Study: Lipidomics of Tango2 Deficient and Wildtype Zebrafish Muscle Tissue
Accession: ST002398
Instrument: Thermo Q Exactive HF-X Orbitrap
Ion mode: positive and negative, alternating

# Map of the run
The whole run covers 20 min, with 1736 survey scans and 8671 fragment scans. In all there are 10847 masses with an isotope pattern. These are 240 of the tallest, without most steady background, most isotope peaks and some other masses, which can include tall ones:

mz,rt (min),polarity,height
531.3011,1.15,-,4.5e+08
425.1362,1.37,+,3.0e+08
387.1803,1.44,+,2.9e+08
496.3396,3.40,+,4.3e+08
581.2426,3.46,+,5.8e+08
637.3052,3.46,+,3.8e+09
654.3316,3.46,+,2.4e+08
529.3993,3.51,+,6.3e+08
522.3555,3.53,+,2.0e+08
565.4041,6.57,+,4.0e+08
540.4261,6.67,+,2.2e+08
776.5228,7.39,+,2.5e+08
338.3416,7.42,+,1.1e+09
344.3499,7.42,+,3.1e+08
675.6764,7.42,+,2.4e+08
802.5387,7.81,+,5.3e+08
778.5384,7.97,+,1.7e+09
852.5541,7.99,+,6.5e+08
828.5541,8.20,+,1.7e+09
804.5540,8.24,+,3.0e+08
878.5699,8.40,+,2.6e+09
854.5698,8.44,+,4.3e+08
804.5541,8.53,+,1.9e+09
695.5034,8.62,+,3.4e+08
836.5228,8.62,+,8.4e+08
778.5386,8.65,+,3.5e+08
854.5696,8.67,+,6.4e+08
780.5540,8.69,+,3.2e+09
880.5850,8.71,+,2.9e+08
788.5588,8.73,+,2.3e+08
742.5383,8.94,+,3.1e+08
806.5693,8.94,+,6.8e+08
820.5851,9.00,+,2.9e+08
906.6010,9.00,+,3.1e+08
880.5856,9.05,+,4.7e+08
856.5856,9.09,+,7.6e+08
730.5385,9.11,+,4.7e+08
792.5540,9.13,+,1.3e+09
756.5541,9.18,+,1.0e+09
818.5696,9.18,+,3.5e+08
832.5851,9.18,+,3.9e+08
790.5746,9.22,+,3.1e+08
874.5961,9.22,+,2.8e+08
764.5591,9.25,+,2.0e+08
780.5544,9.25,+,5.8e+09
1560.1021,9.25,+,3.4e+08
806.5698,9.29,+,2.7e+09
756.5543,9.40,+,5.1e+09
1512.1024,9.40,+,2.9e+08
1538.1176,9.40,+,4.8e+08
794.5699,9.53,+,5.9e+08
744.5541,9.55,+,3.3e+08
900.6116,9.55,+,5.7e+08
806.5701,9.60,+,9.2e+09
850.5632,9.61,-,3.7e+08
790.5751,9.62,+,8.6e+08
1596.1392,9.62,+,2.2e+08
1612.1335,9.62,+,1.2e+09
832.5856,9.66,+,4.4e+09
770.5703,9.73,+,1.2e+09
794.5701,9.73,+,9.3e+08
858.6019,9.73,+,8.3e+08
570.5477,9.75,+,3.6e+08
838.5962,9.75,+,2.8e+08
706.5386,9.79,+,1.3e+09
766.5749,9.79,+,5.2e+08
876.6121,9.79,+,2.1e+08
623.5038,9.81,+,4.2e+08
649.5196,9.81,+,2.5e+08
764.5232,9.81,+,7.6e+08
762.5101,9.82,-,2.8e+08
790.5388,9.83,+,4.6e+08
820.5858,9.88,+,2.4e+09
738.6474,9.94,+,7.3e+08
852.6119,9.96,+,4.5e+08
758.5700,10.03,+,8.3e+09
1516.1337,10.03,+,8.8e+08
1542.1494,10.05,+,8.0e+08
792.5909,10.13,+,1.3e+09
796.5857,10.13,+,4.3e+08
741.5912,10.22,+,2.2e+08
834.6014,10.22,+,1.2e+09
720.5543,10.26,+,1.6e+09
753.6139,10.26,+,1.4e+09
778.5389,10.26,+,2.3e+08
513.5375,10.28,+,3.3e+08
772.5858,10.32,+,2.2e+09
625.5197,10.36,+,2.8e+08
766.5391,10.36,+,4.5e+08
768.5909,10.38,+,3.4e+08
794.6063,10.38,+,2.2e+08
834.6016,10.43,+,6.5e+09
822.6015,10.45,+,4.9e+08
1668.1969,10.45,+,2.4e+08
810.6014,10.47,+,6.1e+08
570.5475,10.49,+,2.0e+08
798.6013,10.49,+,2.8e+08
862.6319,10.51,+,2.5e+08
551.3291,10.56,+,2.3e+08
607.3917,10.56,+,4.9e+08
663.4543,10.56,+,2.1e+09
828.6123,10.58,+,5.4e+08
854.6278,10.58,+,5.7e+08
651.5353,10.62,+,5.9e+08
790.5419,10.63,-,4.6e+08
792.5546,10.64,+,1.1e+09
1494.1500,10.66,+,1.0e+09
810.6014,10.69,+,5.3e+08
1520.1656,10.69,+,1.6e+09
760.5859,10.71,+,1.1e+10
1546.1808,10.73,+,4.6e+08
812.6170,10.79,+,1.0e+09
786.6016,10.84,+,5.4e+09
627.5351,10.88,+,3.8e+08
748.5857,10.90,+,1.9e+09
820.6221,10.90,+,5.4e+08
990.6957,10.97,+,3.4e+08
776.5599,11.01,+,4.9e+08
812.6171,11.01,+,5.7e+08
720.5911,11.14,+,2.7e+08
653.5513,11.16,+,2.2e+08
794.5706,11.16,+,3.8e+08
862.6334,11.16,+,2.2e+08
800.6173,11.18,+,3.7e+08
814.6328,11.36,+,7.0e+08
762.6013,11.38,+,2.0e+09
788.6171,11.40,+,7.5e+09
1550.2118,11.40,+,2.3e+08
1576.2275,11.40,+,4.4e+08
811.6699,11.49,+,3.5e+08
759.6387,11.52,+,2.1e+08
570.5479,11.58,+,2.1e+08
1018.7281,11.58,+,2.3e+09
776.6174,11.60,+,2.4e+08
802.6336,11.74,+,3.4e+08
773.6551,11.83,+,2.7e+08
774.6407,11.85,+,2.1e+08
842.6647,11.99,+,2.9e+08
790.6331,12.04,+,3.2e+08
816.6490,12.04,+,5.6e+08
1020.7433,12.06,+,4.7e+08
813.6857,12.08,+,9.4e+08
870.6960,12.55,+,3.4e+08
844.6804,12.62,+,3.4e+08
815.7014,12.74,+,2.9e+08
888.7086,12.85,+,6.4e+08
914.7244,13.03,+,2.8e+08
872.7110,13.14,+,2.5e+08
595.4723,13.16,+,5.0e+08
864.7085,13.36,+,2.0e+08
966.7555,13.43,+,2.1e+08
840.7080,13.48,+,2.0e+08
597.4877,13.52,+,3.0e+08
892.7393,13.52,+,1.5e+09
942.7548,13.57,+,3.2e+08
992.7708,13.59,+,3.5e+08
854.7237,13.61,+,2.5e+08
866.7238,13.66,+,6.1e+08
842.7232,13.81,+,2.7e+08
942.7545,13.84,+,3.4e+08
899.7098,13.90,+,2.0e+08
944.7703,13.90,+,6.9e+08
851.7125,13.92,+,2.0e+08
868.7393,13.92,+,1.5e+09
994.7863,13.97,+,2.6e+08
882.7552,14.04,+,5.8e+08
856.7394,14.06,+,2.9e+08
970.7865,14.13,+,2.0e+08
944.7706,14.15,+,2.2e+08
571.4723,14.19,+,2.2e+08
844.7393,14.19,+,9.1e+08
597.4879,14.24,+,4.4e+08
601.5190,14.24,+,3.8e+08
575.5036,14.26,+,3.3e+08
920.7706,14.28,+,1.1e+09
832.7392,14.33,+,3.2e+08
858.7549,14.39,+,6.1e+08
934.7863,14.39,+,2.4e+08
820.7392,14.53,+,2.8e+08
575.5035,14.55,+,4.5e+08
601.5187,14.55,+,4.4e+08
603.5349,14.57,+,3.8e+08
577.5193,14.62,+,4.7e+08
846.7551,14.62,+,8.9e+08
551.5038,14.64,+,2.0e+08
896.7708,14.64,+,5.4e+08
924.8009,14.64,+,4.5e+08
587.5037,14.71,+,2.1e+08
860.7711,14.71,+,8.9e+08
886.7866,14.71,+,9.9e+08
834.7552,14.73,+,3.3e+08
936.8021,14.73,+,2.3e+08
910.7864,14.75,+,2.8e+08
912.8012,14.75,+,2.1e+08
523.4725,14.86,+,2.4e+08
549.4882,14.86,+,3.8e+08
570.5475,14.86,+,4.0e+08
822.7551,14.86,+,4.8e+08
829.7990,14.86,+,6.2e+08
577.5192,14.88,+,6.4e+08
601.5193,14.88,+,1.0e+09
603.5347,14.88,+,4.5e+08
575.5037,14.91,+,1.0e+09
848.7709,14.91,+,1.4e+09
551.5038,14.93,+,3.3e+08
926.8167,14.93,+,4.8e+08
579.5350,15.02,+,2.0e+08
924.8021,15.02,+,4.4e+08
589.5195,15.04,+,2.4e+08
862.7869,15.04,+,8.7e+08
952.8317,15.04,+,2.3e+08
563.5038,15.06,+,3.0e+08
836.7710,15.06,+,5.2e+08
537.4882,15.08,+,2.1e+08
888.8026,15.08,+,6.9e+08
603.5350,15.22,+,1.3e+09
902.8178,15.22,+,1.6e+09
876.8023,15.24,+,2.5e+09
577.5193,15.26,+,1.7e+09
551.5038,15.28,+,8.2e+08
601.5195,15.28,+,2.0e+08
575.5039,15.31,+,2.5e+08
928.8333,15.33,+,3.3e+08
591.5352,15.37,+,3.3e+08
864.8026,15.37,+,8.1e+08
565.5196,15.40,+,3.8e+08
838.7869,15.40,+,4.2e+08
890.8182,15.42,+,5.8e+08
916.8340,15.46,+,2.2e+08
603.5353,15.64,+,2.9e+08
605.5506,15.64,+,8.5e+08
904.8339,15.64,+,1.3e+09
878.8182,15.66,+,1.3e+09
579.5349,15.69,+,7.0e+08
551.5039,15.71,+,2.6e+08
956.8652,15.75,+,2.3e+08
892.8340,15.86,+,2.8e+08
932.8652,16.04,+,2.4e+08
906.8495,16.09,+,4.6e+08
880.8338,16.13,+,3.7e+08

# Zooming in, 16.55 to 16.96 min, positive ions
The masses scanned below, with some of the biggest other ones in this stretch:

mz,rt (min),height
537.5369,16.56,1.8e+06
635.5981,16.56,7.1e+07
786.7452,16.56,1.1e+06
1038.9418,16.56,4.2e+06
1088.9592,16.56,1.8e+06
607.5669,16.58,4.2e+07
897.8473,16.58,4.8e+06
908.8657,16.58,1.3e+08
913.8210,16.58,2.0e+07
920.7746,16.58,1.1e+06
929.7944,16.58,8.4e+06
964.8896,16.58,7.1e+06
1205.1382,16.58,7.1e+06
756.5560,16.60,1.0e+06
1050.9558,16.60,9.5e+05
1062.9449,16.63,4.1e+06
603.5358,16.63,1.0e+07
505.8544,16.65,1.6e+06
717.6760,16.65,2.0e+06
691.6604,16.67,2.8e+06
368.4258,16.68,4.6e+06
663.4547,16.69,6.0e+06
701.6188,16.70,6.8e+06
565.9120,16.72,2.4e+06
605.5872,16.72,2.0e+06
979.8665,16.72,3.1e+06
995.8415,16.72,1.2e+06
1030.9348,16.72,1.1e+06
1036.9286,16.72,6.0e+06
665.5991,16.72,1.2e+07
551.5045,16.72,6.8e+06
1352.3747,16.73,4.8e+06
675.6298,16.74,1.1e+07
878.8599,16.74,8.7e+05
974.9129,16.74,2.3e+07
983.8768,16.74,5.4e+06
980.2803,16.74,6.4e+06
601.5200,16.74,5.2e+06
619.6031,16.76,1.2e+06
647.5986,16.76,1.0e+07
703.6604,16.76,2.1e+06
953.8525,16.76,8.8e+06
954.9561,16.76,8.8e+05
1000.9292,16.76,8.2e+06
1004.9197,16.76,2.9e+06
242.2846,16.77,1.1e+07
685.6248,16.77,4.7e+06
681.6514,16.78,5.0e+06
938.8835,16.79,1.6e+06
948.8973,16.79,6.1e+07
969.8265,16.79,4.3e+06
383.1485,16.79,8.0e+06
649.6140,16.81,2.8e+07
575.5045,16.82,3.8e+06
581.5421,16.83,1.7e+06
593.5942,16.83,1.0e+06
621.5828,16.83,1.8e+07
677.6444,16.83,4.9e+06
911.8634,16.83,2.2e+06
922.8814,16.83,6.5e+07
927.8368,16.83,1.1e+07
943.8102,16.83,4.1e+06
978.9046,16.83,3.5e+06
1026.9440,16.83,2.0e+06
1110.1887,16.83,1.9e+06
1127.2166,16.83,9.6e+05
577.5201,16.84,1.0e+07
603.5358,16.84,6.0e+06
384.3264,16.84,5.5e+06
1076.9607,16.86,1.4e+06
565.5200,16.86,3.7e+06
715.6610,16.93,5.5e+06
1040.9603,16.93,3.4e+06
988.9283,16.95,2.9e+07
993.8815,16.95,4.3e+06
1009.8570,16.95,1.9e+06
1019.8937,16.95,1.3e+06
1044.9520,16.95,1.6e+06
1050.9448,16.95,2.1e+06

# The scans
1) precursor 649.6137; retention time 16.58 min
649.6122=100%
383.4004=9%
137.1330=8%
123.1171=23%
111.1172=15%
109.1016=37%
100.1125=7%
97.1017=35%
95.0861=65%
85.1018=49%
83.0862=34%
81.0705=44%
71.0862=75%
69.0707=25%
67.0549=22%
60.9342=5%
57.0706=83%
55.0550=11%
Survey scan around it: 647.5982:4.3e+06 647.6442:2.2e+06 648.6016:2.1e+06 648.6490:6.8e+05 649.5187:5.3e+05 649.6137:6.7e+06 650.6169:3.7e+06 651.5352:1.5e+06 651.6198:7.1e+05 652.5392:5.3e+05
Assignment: Tentative composition C42H81O4+.
Fragment ions:
m/z 55.0550 C4H7+
m/z 57.0706 C4H9+
m/z 67.0549 C5H7+
m/z 69.0707 C5H9+
m/z 71.0862 C5H11+
m/z 81.0705 C6H9+
m/z 83.0862 C6H11+
m/z 85.1018 C6H13+
m/z 95.0861 C7H11+
m/z 97.1017 C7H13+
m/z 109.1016 C8H13+
m/z 111.1172 C8H15+
m/z 123.1171 C9H15+
m/z 137.1330 C10H17+
m/z 649.6122 C42H81O4+ precursor

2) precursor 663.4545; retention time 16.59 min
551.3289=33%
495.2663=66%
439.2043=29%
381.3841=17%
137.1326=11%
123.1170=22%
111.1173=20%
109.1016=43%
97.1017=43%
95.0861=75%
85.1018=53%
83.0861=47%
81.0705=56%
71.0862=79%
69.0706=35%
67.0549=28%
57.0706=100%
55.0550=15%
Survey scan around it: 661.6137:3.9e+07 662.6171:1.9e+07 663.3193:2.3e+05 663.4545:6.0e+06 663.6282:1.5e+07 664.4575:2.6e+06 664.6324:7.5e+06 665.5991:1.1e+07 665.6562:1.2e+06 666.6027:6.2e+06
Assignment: [M+H]+ of C42H63O4P; a weak lead is Tris(2,4-di-tert-butylphenyl)phosphate, CC(C)(C)c1ccc(OP(=O)(Oc2ccc(C(C)(C)C)cc2C(C)(C)C)Oc2ccc(C(C)(C)C)cc2C(C)(C)C)c(C(C)(C)C)c1 or something close to it. The spectrum may be mixed.
Ranked candidates for C42H63O4P [M+H]+:
Tris(2,4-di-tert-butylphenyl)phosphate, CC(C)(C)c1ccc(OP(=O)(Oc2ccc(C(C)(C)C)cc2C(C)(C)C)Oc2ccc(C(C)(C)C)cc2C(C)(C)C)c(C(C)(C)C)c1: 0.18
tris(3,5-ditert-butylphenyl) phosphate, CC(C)(C)c1cc(OP(=O)(Oc2cc(C(C)(C)C)cc(C(C)(C)C)c2)Oc2cc(C(C)(C)C)cc(C(C)(C)C)c2)cc(C(C)(C)C)c1: 0.04
none of these: 0.78
Fragment ions:
m/z 55.0550 C4H7+
m/z 57.0706 C4H9+
m/z 67.0549 C5H7+
m/z 69.0706 C5H9+
m/z 71.0862 C5H11+
m/z 81.0705 C6H9+
m/z 83.0861 C6H11+
m/z 85.1018 C6H13+
m/z 95.0861 C7H11+
m/z 97.1017 C7H13+
m/z 109.1016 C8H13+
m/z 111.1173 C8H15+
m/z 123.1170 C9H15+
m/z 137.1326 C10H17+
m/z 439.2043 C26H32O4P+
m/z 495.2663 C30H40O4P+
m/z 551.3289 C34H48O4P+

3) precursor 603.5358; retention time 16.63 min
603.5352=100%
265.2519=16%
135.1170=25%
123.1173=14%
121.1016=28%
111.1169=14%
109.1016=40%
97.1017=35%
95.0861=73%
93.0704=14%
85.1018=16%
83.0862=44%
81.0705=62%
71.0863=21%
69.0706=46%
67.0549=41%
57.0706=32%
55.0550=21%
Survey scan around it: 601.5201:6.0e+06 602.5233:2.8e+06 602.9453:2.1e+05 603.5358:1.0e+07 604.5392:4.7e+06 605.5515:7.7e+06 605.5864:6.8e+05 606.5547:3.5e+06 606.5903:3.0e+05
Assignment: Composition C39H71O4+; not identified further. Likely class: Glycerolipids.
Fragment ions:
m/z 55.0550 C4H7+
m/z 57.0706 C4H9+
m/z 67.0549 C5H7+
m/z 69.0706 C5H9+
m/z 71.0863 C5H11+
m/z 81.0705 C6H9+
m/z 83.0862 C6H11+
m/z 85.1018 C6H13+
m/z 93.0704 C7H9+
m/z 95.0861 C7H11+
m/z 97.1017 C7H13+
m/z 109.1016 C8H13+
m/z 111.1169 C8H15+
m/z 121.1016 C9H13+
m/z 123.1173 C9H15+
m/z 135.1170 C10H15+
m/z 603.5352 C39H71O4+ precursor

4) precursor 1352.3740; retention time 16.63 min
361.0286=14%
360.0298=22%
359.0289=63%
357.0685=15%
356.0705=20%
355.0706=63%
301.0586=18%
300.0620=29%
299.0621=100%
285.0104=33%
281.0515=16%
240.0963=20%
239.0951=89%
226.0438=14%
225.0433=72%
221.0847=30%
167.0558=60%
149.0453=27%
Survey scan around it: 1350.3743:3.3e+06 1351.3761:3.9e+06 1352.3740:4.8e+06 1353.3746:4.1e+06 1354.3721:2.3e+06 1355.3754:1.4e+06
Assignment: Small ions: 149.0453 C5H9O5+.

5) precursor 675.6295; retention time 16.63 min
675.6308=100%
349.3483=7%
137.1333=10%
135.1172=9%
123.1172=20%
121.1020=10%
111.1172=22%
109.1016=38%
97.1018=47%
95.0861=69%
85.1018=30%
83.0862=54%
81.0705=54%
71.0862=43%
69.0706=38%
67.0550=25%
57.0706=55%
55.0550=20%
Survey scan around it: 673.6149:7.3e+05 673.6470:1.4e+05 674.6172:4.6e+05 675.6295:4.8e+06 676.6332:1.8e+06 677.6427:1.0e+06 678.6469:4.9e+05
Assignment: Composition C44H83O4+; not identified further.
Fragment ions:
m/z 55.0550 C4H7+
m/z 57.0706 C4H9+
m/z 67.0550 C5H7+
m/z 69.0706 C5H9+
m/z 71.0862 C5H11+
m/z 81.0705 C6H9+
m/z 83.0862 C6H11+
m/z 85.1018 C6H13+
m/z 95.0861 C7H11+
m/z 97.1018 C7H13+
m/z 109.1016 C8H13+
m/z 111.1172 C8H15+
m/z 121.1020 C9H13+
m/z 123.1172 C9H15+
m/z 135.1172 C10H15+
m/z 137.1333 C10H17+
m/z 349.3483 C24H45O+
m/z 675.6308 C44H83O4+ precursor

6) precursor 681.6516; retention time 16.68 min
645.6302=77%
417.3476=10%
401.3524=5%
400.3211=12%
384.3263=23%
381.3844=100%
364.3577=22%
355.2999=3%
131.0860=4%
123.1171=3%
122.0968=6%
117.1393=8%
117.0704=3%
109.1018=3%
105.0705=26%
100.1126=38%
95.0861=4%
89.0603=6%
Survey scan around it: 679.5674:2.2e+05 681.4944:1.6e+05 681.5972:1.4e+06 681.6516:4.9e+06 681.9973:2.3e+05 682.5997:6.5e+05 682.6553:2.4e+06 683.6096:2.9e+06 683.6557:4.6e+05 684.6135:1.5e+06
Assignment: C42H85N2O4+; most likely C42H84N2O4 as [M+H]+. No structure assigned.
Fragment ions:
m/z 95.0861 C7H11+
m/z 100.1126 C6H14N+
m/z 105.0705 C8H9+
m/z 117.1393 C6H17N2+
m/z 122.0968 C8H12N+
m/z 131.0860 C10H11+
m/z 364.3577 C24H46NO+
m/z 381.3844 C24H49N2O+
m/z 645.6302 C42H81N2O2+ (loss of 2 H2O)

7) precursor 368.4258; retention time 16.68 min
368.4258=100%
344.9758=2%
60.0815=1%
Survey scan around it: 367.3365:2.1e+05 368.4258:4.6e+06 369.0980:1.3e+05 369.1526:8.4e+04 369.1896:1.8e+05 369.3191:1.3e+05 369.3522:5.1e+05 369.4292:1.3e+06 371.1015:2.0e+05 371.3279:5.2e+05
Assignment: Tentative composition C25H54N+.

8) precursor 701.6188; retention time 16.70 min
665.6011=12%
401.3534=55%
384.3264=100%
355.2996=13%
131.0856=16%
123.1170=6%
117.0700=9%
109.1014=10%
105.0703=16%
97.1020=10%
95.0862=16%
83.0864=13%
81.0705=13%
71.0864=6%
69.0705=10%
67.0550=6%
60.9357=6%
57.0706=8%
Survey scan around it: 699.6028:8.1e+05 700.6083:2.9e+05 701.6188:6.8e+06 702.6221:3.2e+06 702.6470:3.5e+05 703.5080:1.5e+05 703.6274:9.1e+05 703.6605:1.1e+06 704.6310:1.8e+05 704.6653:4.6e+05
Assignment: Ranked ion formulas (unconfirmed): C44H81N2O4+, score 0.58. If C44H81N2O4+: fragment formulas: 665.6011 C44H77N2O2+, 401.3534 C26H45N2O+, 384.3264 C26H42NO+, 355.2996 C25H39O+, 131.0856 C10H11+, 123.1170 C9H15+, 117.0700 C9H9+, 109.1014 C8H13+, 105.0703 C8H9+, 97.1020 C7H13+, 95.0862 C7H11+, 83.0864 C6H11+, 81.0705 C6H9+, 71.0864 C5H11+, 69.0705 C5H9+, 67.0550 C5H7+, 57.0706 C4H9+. Neutral losses: 2 H2O to 665.6011.

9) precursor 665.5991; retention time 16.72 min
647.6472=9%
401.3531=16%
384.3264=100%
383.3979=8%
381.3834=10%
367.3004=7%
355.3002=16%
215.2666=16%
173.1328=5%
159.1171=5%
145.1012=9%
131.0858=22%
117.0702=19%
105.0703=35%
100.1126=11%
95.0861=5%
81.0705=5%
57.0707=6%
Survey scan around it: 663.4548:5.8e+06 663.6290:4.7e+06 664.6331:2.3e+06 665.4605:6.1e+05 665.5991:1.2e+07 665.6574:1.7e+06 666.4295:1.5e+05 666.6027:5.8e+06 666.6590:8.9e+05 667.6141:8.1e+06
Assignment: Tentative composition C44H77N2O2+.
Ranked candidates for C44H76N2O2 [M+H]+:
CCCCCCCCC=CCCCCCCCC(=O)NCc1cccc(CNC(=O)CCCCCCCC=CCCCCCCCC)c1: 0.08
CCCCCCCCC=CCCCCCCCC(=O)NCc1ccc(CNC(=O)CCCCCCCC=CCCCCCCCC)cc1: 0.05
none of these: 0.87
Fragment ions:
m/z 57.0707 C4H9+
m/z 81.0705 C6H9+
m/z 95.0861 C7H11+
m/z 100.1126 C6H14N+
m/z 105.0703 C8H9+
m/z 117.0702 C9H9+
m/z 131.0858 C10H11+
m/z 145.1012 C11H13+
m/z 159.1171 C12H15+
m/z 173.1328 C13H17+
m/z 355.3002 C25H39O+
m/z 367.3004 C26H39O+
m/z 384.3264 C26H42NO+
m/z 401.3531 C26H45N2O+

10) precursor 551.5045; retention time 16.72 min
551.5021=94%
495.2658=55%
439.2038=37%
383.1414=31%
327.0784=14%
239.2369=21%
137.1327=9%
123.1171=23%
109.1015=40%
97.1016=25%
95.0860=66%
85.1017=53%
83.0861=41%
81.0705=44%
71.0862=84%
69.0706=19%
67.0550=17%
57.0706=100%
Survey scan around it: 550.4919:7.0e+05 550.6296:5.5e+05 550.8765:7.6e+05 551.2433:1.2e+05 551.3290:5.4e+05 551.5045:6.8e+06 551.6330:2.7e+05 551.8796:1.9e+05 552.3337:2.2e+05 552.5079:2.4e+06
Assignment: Level 4: C35H67O4+.
Fragment ions:
m/z 57.0706 C4H9+
m/z 67.0550 C5H7+
m/z 69.0706 C5H9+
m/z 71.0862 C5H11+
m/z 81.0705 C6H9+
m/z 83.0861 C6H11+
m/z 85.1017 C6H13+
m/z 95.0860 C7H11+
m/z 97.1016 C7H13+
m/z 109.1015 C8H13+
m/z 123.1171 C9H15+
m/z 137.1327 C10H17+
m/z 239.2369 C16H31O+
m/z 551.5021 C35H67O4+ precursor

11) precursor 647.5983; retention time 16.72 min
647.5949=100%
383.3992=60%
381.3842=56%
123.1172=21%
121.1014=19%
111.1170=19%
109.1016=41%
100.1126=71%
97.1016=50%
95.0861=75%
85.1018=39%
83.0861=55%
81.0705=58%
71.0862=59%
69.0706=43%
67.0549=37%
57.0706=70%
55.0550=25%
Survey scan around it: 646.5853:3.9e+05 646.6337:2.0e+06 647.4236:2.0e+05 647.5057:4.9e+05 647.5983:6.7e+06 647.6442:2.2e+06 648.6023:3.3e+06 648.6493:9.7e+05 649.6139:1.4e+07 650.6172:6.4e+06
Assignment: Small ions: 123.1172 C9H15+, 121.1014 C9H13+, 111.1170 C8H15+, 109.1016 C8H13+, 100.1126 C6H14N+, 97.1016 C7H13+, 95.0861 C7H11+, 85.1018 C6H13+, 83.0861 C6H11+, 81.0705 C6H9+, 71.0862 C5H11+, 69.0706 C5H9+, 67.0549 C5H7+, 57.0706 C4H9+, 55.0550 C4H7+.

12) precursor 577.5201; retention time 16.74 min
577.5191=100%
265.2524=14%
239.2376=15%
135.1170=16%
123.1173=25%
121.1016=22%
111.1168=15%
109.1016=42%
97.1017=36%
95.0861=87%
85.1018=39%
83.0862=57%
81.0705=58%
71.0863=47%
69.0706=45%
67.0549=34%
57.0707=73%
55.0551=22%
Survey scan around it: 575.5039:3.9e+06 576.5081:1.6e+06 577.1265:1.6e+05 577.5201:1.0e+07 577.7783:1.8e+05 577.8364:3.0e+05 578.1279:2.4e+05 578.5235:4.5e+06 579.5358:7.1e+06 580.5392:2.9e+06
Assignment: Composition C37H69O4+; not identified further.
Fragment ions:
m/z 55.0551 C4H7+
m/z 57.0707 C4H9+
m/z 67.0549 C5H7+
m/z 69.0706 C5H9+
m/z 71.0863 C5H11+
m/z 81.0705 C6H9+
m/z 83.0862 C6H11+
m/z 85.1018 C6H13+
m/z 95.0861 C7H11+
m/z 97.1017 C7H13+
m/z 109.1016 C8H13+
m/z 111.1168 C8H15+
m/z 121.1016 C9H13+
m/z 123.1173 C9H15+
m/z 135.1170 C10H15+
m/z 239.2376 C16H31O+
m/z 265.2524 C18H33O+
m/z 577.5191 C37H69O4+ precursor

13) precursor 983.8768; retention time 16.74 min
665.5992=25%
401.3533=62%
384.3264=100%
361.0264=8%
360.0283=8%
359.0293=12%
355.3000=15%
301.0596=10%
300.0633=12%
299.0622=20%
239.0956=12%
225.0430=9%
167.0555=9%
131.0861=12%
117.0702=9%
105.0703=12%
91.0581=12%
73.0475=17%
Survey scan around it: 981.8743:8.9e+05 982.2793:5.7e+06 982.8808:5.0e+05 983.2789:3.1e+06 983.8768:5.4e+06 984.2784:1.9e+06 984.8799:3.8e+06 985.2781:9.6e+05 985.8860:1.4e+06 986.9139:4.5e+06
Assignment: Small ions: 131.0861 C10H11+, 117.0702 C9H9+, 105.0703 C8H9+.

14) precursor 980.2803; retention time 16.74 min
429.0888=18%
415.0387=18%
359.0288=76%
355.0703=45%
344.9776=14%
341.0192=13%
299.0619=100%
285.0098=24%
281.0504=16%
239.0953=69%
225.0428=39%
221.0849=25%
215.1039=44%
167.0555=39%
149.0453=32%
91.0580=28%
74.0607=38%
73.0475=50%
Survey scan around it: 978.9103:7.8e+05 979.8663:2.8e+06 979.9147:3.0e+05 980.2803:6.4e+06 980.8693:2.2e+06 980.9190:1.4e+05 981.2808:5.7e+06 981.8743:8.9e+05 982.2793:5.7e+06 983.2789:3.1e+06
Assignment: Small ions: 74.0607 C3H8NO+.

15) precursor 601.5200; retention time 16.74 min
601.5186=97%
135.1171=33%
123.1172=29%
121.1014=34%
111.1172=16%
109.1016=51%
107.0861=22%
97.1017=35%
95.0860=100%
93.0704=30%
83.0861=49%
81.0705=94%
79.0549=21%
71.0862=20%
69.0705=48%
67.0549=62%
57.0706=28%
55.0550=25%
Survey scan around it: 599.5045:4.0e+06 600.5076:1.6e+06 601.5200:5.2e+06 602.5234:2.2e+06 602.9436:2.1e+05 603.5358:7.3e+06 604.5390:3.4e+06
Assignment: Composition C39H69O4+; not identified further.
Fragment ions:
m/z 55.0550 C4H7+
m/z 57.0706 C4H9+
m/z 67.0549 C5H7+
m/z 69.0705 C5H9+
m/z 71.0862 C5H11+
m/z 79.0549 C6H7+
m/z 81.0705 C6H9+
m/z 83.0861 C6H11+
m/z 93.0704 C7H9+
m/z 95.0860 C7H11+
m/z 97.1017 C7H13+
m/z 107.0861 C8H11+
m/z 109.1016 C8H13+
m/z 111.1172 C8H15+
m/z 121.1014 C9H13+
m/z 123.1172 C9H15+
m/z 135.1171 C10H15+
m/z 601.5186 C39H69O4+ precursor

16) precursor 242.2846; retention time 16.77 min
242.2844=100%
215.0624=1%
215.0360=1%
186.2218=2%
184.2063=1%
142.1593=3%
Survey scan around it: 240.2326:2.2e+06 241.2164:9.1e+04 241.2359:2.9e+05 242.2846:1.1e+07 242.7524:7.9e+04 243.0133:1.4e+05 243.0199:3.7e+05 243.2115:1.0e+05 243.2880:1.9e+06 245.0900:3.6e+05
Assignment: [M]+ of C16H36N; a weak lead is Tetrabutylammonium, CCCC[N+](CCCC)(CCCC)CCCC or something close to it.
Ranked candidates for C16H36N [M]+:
Tetrabutylammonium, CCCC[N+](CCCC)(CCCC)CCCC: 0.37
none of these: 0.63
Fragment ions:
m/z 142.1593 C9H20N+
m/z 184.2063 C12H26N+ (loss of C4H10)
m/z 186.2218 C12H28N+ (loss of C4H8)
m/z 242.2844 C16H36N+ precursor

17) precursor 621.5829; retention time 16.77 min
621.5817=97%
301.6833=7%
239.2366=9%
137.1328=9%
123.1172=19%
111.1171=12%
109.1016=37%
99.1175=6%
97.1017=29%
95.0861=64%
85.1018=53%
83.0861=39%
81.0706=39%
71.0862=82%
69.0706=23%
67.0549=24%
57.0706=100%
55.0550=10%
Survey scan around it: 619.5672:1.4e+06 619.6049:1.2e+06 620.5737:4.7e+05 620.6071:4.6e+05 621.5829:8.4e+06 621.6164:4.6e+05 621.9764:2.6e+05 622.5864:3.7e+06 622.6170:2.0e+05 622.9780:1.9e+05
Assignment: Composition C40H77O4+; not identified further.
Fragment ions:
m/z 55.0550 C4H7+
m/z 57.0706 C4H9+
m/z 67.0549 C5H7+
m/z 69.0706 C5H9+
m/z 71.0862 C5H11+
m/z 81.0706 C6H9+
m/z 83.0861 C6H11+
m/z 85.1018 C6H13+
m/z 95.0861 C7H11+
m/z 97.1017 C7H13+
m/z 99.1175 C7H15+
m/z 109.1016 C8H13+
m/z 111.1171 C8H15+
m/z 123.1172 C9H15+
m/z 137.1328 C10H17+
m/z 621.5817 C40H77O4+ precursor

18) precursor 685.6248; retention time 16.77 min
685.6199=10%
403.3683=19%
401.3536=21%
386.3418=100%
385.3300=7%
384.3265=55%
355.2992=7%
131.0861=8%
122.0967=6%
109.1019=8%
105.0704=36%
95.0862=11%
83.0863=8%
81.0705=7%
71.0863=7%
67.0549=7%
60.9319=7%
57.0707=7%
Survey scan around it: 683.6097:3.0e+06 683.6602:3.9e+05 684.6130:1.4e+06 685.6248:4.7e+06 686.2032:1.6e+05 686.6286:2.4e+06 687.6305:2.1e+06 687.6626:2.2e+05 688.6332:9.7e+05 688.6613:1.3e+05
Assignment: Tentative composition C44H81N2O3+.
Ranked candidates for C44H80N2O3 [M+H]+:
CCCCCCCCCCCCCCCCCC(=O)NCc1cccc(CNC(=O)CCCCCCCCCCC(O)CCCCCC)c1: 0.15
CCCCCCCCCCCCCCCCCC(=O)NCc1ccc(CNC(=O)CCCCCCCCCCC(O)CCCCCC)cc1 (in silico): 0.04
none of these: 0.81
Fragment ions:
m/z 57.0707 C4H9+
m/z 67.0549 C5H7+
m/z 71.0863 C5H11+
m/z 81.0705 C6H9+
m/z 83.0863 C6H11+
m/z 95.0862 C7H11+
m/z 105.0704 C8H9+
m/z 109.1019 C8H13+
m/z 122.0967 C8H12N+
m/z 131.0861 C10H11+
m/z 384.3265 C26H42NO+
m/z 386.3418 C26H44NO+
m/z 401.3536 C26H45N2O+
m/z 403.3683 C26H47N2O+
m/z 685.6199 C44H81N2O3+ precursor

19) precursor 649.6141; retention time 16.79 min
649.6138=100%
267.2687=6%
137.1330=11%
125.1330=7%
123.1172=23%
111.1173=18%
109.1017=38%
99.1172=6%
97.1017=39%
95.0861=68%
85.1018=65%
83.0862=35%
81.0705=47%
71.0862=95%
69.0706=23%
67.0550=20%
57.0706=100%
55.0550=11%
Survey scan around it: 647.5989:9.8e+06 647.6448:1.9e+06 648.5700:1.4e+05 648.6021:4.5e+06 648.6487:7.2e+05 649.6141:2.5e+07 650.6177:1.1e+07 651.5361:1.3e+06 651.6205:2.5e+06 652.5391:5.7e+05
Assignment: Tentative composition C42H81O4+.
Fragment ions:
m/z 55.0550 C4H7+
m/z 57.0706 C4H9+
m/z 67.0550 C5H7+
m/z 69.0706 C5H9+
m/z 71.0862 C5H11+
m/z 81.0705 C6H9+
m/z 83.0862 C6H11+
m/z 85.1018 C6H13+
m/z 95.0861 C7H11+
m/z 97.1017 C7H13+
m/z 99.1172 C7H15+
m/z 109.1017 C8H13+
m/z 111.1173 C8H15+
m/z 123.1172 C9H15+
m/z 125.1330 C9H17+
m/z 137.1330 C10H17+
m/z 267.2687 C18H35O+
m/z 649.6138 C42H81O4+ precursor

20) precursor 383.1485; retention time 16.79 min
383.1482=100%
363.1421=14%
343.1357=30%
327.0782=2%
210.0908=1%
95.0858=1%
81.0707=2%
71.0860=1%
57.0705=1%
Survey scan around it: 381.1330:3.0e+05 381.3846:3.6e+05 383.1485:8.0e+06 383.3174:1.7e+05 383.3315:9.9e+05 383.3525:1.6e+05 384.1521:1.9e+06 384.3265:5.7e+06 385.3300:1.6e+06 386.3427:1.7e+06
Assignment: Neutral losses: HF to 363.1421. Small ions: 81.0707 C6H9+.

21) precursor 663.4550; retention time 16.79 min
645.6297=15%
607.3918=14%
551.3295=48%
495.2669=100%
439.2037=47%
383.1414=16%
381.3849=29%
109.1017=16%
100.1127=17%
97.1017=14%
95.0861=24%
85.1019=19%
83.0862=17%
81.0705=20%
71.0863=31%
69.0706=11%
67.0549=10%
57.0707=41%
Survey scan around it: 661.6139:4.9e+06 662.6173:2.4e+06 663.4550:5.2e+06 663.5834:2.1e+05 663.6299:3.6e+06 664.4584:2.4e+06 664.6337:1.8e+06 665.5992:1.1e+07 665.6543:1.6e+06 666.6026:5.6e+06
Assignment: Tentative composition C42H64O4P+. This spectrum alone may not be enough to confirm it.
Ranked candidates for C42H63O4P [M+H]+:
Tris(2,4-di-tert-butylphenyl)phosphate, CC(C)(C)c1ccc(OP(=O)(Oc2ccc(C(C)(C)C)cc2C(C)(C)C)Oc2ccc(C(C)(C)C)cc2C(C)(C)C)c(C(C)(C)C)c1: 0.28
none of these: 0.72
Fragment ions:
m/z 57.0707 C4H9+
m/z 67.0549 C5H7+
m/z 69.0706 C5H9+
m/z 71.0863 C5H11+
m/z 81.0705 C6H9+
m/z 83.0862 C6H11+
m/z 85.1019 C6H13+
m/z 95.0861 C7H11+
m/z 97.1017 C7H13+
m/z 109.1017 C8H13+
m/z 383.1414 C22H24O4P+
m/z 439.2037 C26H32O4P+
m/z 495.2669 C30H40O4P+
m/z 551.3295 C34H48O4P+
m/z 607.3918 C38H56O4P+ (loss of C4H8)

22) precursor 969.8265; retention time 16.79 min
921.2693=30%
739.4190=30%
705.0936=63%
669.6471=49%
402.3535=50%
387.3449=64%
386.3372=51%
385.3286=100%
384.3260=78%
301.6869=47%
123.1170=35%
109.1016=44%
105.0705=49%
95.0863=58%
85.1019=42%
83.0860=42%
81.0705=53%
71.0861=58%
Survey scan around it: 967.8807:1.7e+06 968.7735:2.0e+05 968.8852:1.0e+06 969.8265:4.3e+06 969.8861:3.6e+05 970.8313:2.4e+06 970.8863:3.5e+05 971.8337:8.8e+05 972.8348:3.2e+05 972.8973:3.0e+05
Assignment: Composition C60H114KO6+; not identified further. Another ion of the same compound would help confirm this.

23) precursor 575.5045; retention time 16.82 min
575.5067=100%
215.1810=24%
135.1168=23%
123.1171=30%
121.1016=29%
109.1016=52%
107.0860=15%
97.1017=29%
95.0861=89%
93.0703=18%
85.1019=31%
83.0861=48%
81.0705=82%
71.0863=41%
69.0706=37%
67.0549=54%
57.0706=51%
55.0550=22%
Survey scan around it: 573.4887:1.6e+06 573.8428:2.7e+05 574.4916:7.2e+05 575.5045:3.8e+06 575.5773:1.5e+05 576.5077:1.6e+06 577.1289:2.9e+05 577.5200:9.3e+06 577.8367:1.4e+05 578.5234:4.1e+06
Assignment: Composition C37H67O4+; not identified further. Likely class: Glycerolipids.
Fragment ions:
m/z 55.0550 C4H7+
m/z 57.0706 C4H9+
m/z 67.0549 C5H7+
m/z 69.0706 C5H9+
m/z 71.0863 C5H11+
m/z 81.0705 C6H9+
m/z 83.0861 C6H11+
m/z 85.1019 C6H13+
m/z 93.0703 C7H9+
m/z 95.0861 C7H11+
m/z 97.1017 C7H13+
m/z 107.0860 C8H11+
m/z 109.1016 C8H13+
m/z 121.1016 C9H13+
m/z 123.1171 C9H15+
m/z 135.1168 C10H15+
m/z 215.1810 C16H23+
m/z 575.5067 C37H67O4+ precursor

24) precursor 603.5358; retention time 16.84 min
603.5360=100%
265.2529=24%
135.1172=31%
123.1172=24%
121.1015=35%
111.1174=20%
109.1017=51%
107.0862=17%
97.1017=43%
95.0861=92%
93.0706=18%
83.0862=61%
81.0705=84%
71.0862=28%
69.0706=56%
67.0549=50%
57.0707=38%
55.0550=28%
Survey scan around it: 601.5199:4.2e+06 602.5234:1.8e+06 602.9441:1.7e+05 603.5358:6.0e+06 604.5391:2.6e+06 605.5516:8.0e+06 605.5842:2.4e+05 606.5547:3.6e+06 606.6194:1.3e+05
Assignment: Composition C39H71O4+; not identified further. Likely class: Glycerolipids.
Fragment ions:
m/z 55.0550 C4H7+
m/z 57.0707 C4H9+
m/z 67.0549 C5H7+
m/z 69.0706 C5H9+
m/z 71.0862 C5H11+
m/z 81.0705 C6H9+
m/z 83.0862 C6H11+
m/z 93.0706 C7H9+
m/z 95.0861 C7H11+
m/z 97.1017 C7H13+
m/z 107.0862 C8H11+
m/z 109.1017 C8H13+
m/z 111.1174 C8H15+
m/z 121.1015 C9H13+
m/z 123.1172 C9H15+
m/z 135.1172 C10H15+
m/z 265.2529 C18H33O+
m/z 603.5360 C39H71O4+ precursor

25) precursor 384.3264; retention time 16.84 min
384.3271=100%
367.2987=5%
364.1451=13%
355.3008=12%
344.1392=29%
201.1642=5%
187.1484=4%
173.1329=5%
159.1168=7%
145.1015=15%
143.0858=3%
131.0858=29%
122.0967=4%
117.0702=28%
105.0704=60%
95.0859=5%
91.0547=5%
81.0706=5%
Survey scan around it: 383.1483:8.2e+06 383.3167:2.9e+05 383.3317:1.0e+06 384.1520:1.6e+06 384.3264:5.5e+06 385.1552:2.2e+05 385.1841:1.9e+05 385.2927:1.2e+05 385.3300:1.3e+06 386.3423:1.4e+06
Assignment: Tentative composition C26H42NO+.
Fragment ions:
m/z 81.0706 C6H9+
m/z 91.0547 C7H7+
m/z 95.0859 C7H11+
m/z 105.0704 C8H9+
m/z 117.0702 C9H9+
m/z 122.0967 C8H12N+
m/z 131.0858 C10H11+
m/z 143.0858 C11H11+
m/z 145.1015 C11H13+
m/z 159.1168 C12H15+
m/z 173.1329 C13H17+
m/z 187.1484 C14H19+
m/z 201.1642 C15H21+
m/z 355.3008 C25H39O+ (loss of CH3N)
m/z 384.3271 C26H42NO+ precursor

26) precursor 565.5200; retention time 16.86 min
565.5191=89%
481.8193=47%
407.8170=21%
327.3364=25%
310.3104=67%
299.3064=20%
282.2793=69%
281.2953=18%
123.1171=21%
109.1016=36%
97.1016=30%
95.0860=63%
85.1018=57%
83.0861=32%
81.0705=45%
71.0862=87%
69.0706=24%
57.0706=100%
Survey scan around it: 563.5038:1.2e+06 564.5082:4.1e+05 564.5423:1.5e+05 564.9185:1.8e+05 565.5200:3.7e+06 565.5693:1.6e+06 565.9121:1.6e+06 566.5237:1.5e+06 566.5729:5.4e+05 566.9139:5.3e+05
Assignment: Tentative composition C36H69O4+.
Fragment ions:
m/z 57.0706 C4H9+
m/z 69.0706 C5H9+
m/z 71.0862 C5H11+
m/z 81.0705 C6H9+
m/z 83.0861 C6H11+
m/z 85.1018 C6H13+
m/z 95.0860 C7H11+
m/z 97.1016 C7H13+
m/z 109.1016 C8H13+
m/z 123.1171 C9H15+
m/z 565.5191 C36H69O4+ precursor

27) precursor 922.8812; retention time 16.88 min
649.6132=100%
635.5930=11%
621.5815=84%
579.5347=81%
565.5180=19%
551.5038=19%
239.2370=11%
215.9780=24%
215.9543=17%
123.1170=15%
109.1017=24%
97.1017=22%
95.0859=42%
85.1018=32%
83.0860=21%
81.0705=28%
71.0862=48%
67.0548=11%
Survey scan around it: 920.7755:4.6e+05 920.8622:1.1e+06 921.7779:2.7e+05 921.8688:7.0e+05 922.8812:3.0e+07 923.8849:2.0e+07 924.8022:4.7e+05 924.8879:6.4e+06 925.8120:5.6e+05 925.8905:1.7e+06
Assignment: [M+NH4]+ of TG 55:0, C58H112O6 (rule-based lipid annotation).
Fragment ions:
m/z 67.0548 C5H7+
m/z 71.0862 C5H11+
m/z 81.0705 C6H9+
m/z 83.0860 C6H11+
m/z 85.1018 C6H13+
m/z 95.0859 C7H11+
m/z 97.1017 C7H13+
m/z 109.1017 C8H13+
m/z 123.1170 C9H15+
m/z 239.2370 C16H31O+
m/z 551.5038 C35H67O4+
m/z 579.5347 C37H71O4+
m/z 621.5815 C40H77O4+
m/z 649.6132 C42H81O4+

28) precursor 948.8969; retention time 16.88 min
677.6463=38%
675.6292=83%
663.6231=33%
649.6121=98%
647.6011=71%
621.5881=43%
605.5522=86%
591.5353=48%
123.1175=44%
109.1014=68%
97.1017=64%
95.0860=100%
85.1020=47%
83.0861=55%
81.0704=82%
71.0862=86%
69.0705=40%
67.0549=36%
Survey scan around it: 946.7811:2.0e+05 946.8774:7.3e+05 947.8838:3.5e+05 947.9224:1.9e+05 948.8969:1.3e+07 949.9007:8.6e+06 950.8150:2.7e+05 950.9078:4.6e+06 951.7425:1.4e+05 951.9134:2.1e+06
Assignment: Comes out with scan 22, and the two masses fit one molecule, C60H114O6, as [M+K]+ there and [M+NH4]+ here. Lipid: TG 57:1 (C60H114O6, [M+NH4]+). Sum composition; the individual chains are not resolved.
Fragment ions:
m/z 67.0549 C5H7+
m/z 69.0705 C5H9+
m/z 71.0862 C5H11+
m/z 81.0704 C6H9+
m/z 83.0861 C6H11+
m/z 85.1020 C6H13+
m/z 95.0860 C7H11+
m/z 97.1017 C7H13+
m/z 109.1014 C8H13+
m/z 123.1175 C9H15+
m/z 591.5353 C38H71O4+
m/z 605.5522 C39H73O4+
m/z 647.6011 C42H79O4+
m/z 675.6292 C44H83O4+
m/z 677.6463 C44H85O4+

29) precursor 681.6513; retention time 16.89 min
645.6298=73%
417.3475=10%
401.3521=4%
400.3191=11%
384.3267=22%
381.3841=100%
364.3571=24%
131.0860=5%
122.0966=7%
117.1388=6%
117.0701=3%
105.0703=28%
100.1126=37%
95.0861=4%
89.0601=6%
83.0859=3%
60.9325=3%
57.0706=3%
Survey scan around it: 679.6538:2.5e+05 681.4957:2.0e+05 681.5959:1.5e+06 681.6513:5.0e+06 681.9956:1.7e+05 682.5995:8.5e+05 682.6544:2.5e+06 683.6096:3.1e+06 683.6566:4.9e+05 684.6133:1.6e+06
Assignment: C42H85N2O4+; most likely C42H84N2O4 as [M+H]+. No structure assigned.
Fragment ions:
m/z 100.1126 C6H14N+
m/z 105.0703 C8H9+
m/z 117.1388 C6H17N2+
m/z 122.0966 C8H12N+
m/z 131.0860 C10H11+
m/z 381.3841 C24H49N2O+
m/z 645.6298 C42H81N2O2+ (loss of 2 H2O)

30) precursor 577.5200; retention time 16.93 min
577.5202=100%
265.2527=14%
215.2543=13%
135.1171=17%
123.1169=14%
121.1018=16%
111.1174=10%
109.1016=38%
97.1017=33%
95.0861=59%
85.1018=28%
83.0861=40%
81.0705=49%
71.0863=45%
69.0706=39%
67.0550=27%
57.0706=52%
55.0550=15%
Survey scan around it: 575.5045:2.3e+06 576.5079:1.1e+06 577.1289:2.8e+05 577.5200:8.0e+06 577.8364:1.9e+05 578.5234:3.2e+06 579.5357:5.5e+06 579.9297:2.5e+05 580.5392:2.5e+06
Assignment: Composition C37H69O4+; not identified further.
Fragment ions:
m/z 55.0550 C4H7+
m/z 57.0706 C4H9+
m/z 67.0550 C5H7+
m/z 69.0706 C5H9+
m/z 71.0863 C5H11+
m/z 81.0705 C6H9+
m/z 83.0861 C6H11+
m/z 85.1018 C6H13+
m/z 95.0861 C7H11+
m/z 97.1017 C7H13+
m/z 109.1016 C8H13+
m/z 111.1174 C8H15+
m/z 121.1018 C9H13+
m/z 123.1169 C9H15+
m/z 135.1171 C10H15+
m/z 265.2527 C18H33O+
m/z 577.5202 C37H69O4+ precursor

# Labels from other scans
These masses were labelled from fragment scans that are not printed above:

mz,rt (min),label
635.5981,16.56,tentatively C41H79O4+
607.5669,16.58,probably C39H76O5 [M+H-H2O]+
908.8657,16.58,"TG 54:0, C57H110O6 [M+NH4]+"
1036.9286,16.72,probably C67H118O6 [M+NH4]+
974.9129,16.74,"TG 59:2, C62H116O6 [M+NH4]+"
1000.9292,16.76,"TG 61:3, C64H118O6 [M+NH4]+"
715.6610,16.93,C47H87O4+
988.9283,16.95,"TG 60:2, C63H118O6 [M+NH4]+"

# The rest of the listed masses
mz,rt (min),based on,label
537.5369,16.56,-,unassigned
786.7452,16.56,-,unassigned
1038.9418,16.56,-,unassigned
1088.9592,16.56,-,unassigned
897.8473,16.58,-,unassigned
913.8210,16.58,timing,probably [M+Na]+ of the molecule that gives 908.8657 (TG 54:0)
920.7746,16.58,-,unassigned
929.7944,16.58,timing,probably [M+K]+ of the molecule that gives 908.8657 (TG 54:0)
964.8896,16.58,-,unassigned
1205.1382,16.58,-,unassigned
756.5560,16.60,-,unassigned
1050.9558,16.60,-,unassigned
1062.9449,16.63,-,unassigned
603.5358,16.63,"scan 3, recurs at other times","C39H71O4+ (perhaps background, or a peak's tail)"
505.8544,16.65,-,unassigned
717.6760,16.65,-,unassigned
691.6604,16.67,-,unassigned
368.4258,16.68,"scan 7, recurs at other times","tentatively C25H54N+ (perhaps background, or a peak's tail)"
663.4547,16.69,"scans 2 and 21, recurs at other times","tentatively Tris(2,4-di-tert-butylphenyl)phosphate or an isomer, C42H63O4P [M+H]+ (the spectrum may be mixed), usually a lab contaminant (perhaps background, or a peak's tail)"
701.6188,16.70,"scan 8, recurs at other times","unassigned (perhaps background, or a peak's tail)"
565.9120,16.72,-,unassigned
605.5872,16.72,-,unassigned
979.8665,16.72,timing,probably [M+Na]+ of the molecule that gives 974.9129 (TG 59:2)
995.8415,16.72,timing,probably [M+K]+ of the molecule that gives 974.9129 (TG 59:2)
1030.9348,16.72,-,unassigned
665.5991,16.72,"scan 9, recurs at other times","tentatively C44H77N2O2+ (perhaps background, or a peak's tail)"
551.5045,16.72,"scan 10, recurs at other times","C35H67O4+ (perhaps background, or a peak's tail)"
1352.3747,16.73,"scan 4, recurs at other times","unassigned (perhaps background, or a peak's tail)"
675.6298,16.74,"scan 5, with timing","C44H83O4+, probably an in-source fragment of the molecule that gives 948.8973 (TG 57:1)"
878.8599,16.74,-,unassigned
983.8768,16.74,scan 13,unassigned
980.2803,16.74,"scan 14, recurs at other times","unassigned (perhaps background, or a peak's tail)"
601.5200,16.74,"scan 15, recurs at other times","C39H69O4+ (perhaps background, or a peak's tail)"
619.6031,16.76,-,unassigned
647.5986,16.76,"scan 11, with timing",probably an in-source fragment of the molecule that gives 948.8973 (TG 57:1)
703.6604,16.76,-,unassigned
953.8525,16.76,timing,probably [M+Na]+ of the molecule that gives 948.8973 (TG 57:1)
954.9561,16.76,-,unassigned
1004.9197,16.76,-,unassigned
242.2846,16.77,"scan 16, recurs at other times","tentatively Tetrabutylammonium or an isomer, C16H36N [M]+, usually a lab contaminant (perhaps background, or a peak's tail)"
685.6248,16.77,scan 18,tentatively C44H81N2O3+
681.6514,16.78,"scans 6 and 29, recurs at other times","probably C42H84N2O4 [M+H]+ (perhaps background, or a peak's tail)"
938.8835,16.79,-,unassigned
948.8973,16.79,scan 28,"TG 57:1, C60H114O6 [M+NH4]+"
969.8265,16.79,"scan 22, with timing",probably [M+K]+ of the molecule that gives 948.8973 (TG 57:1)
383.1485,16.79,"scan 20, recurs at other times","unassigned (perhaps background, or a peak's tail)"
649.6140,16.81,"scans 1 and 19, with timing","C42H81O4+, probably an in-source fragment of the molecule that gives 922.8814 (TG 55:0)"
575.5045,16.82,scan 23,C37H67O4+
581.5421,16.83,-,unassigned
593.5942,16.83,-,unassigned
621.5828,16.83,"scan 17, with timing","C40H77O4+, probably an in-source fragment of the molecule that gives 922.8814 (TG 55:0)"
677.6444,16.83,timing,probably an in-source fragment of the molecule that gives 948.8973 (TG 57:1)
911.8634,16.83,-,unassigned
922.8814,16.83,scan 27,"TG 55:0, C58H112O6 [M+NH4]+"
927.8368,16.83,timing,probably [M+Na]+ of the molecule that gives 922.8814 (TG 55:0)
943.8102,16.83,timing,probably [M+K]+ of the molecule that gives 922.8814 (TG 55:0)
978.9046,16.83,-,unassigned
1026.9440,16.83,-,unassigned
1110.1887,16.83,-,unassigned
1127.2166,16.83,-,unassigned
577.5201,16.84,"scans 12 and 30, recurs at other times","C37H69O4+ (perhaps background, or a peak's tail)"
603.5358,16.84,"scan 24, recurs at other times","C39H71O4+ (perhaps background, or a peak's tail)"
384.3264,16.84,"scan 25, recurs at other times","tentatively C26H42NO+ (perhaps background, or a peak's tail)"
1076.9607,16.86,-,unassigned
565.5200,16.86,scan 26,tentatively C36H69O4+
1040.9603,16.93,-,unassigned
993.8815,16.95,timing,probably [M+Na]+ of the molecule that gives 988.9283 (TG 60:2)
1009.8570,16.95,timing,probably [M+K]+ of the molecule that gives 988.9283 (TG 60:2)
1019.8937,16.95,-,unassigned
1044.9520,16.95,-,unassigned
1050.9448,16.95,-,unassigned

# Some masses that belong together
- At 16.58 min, 3 masses probably come from one molecule, TG 54:0 (C57H110O6): 908.8657 [M+NH4]+, 913.8210 [M+Na]+ and 929.7944 [M+K]+.
- At 16.74 min, 3 masses probably come from one molecule, TG 59:2 (C62H116O6): 974.9129 [M+NH4]+, 979.8665 [M+Na]+ and 995.8415 [M+K]+.
- At 16.79 min, 6 masses probably come from one molecule, TG 57:1 (C60H114O6): 948.8973 [M+NH4]+, 953.8525 [M+Na]+, 969.8265 [M+K]+, 647.5986 fragment, 675.6298 fragment and 677.6444 fragment.
- At 16.83 min, 5 masses probably come from one molecule, TG 55:0 (C58H112O6): 922.8814 [M+NH4]+, 927.8368 [M+Na]+, 943.8102 [M+K]+, 621.5828 fragment and 649.6140 fragment.
- At 16.95 min, 3 masses probably come from one molecule, TG 60:2 (C63H118O6): 988.9283 [M+NH4]+, 993.8815 [M+Na]+ and 1009.8570 [M+K]+.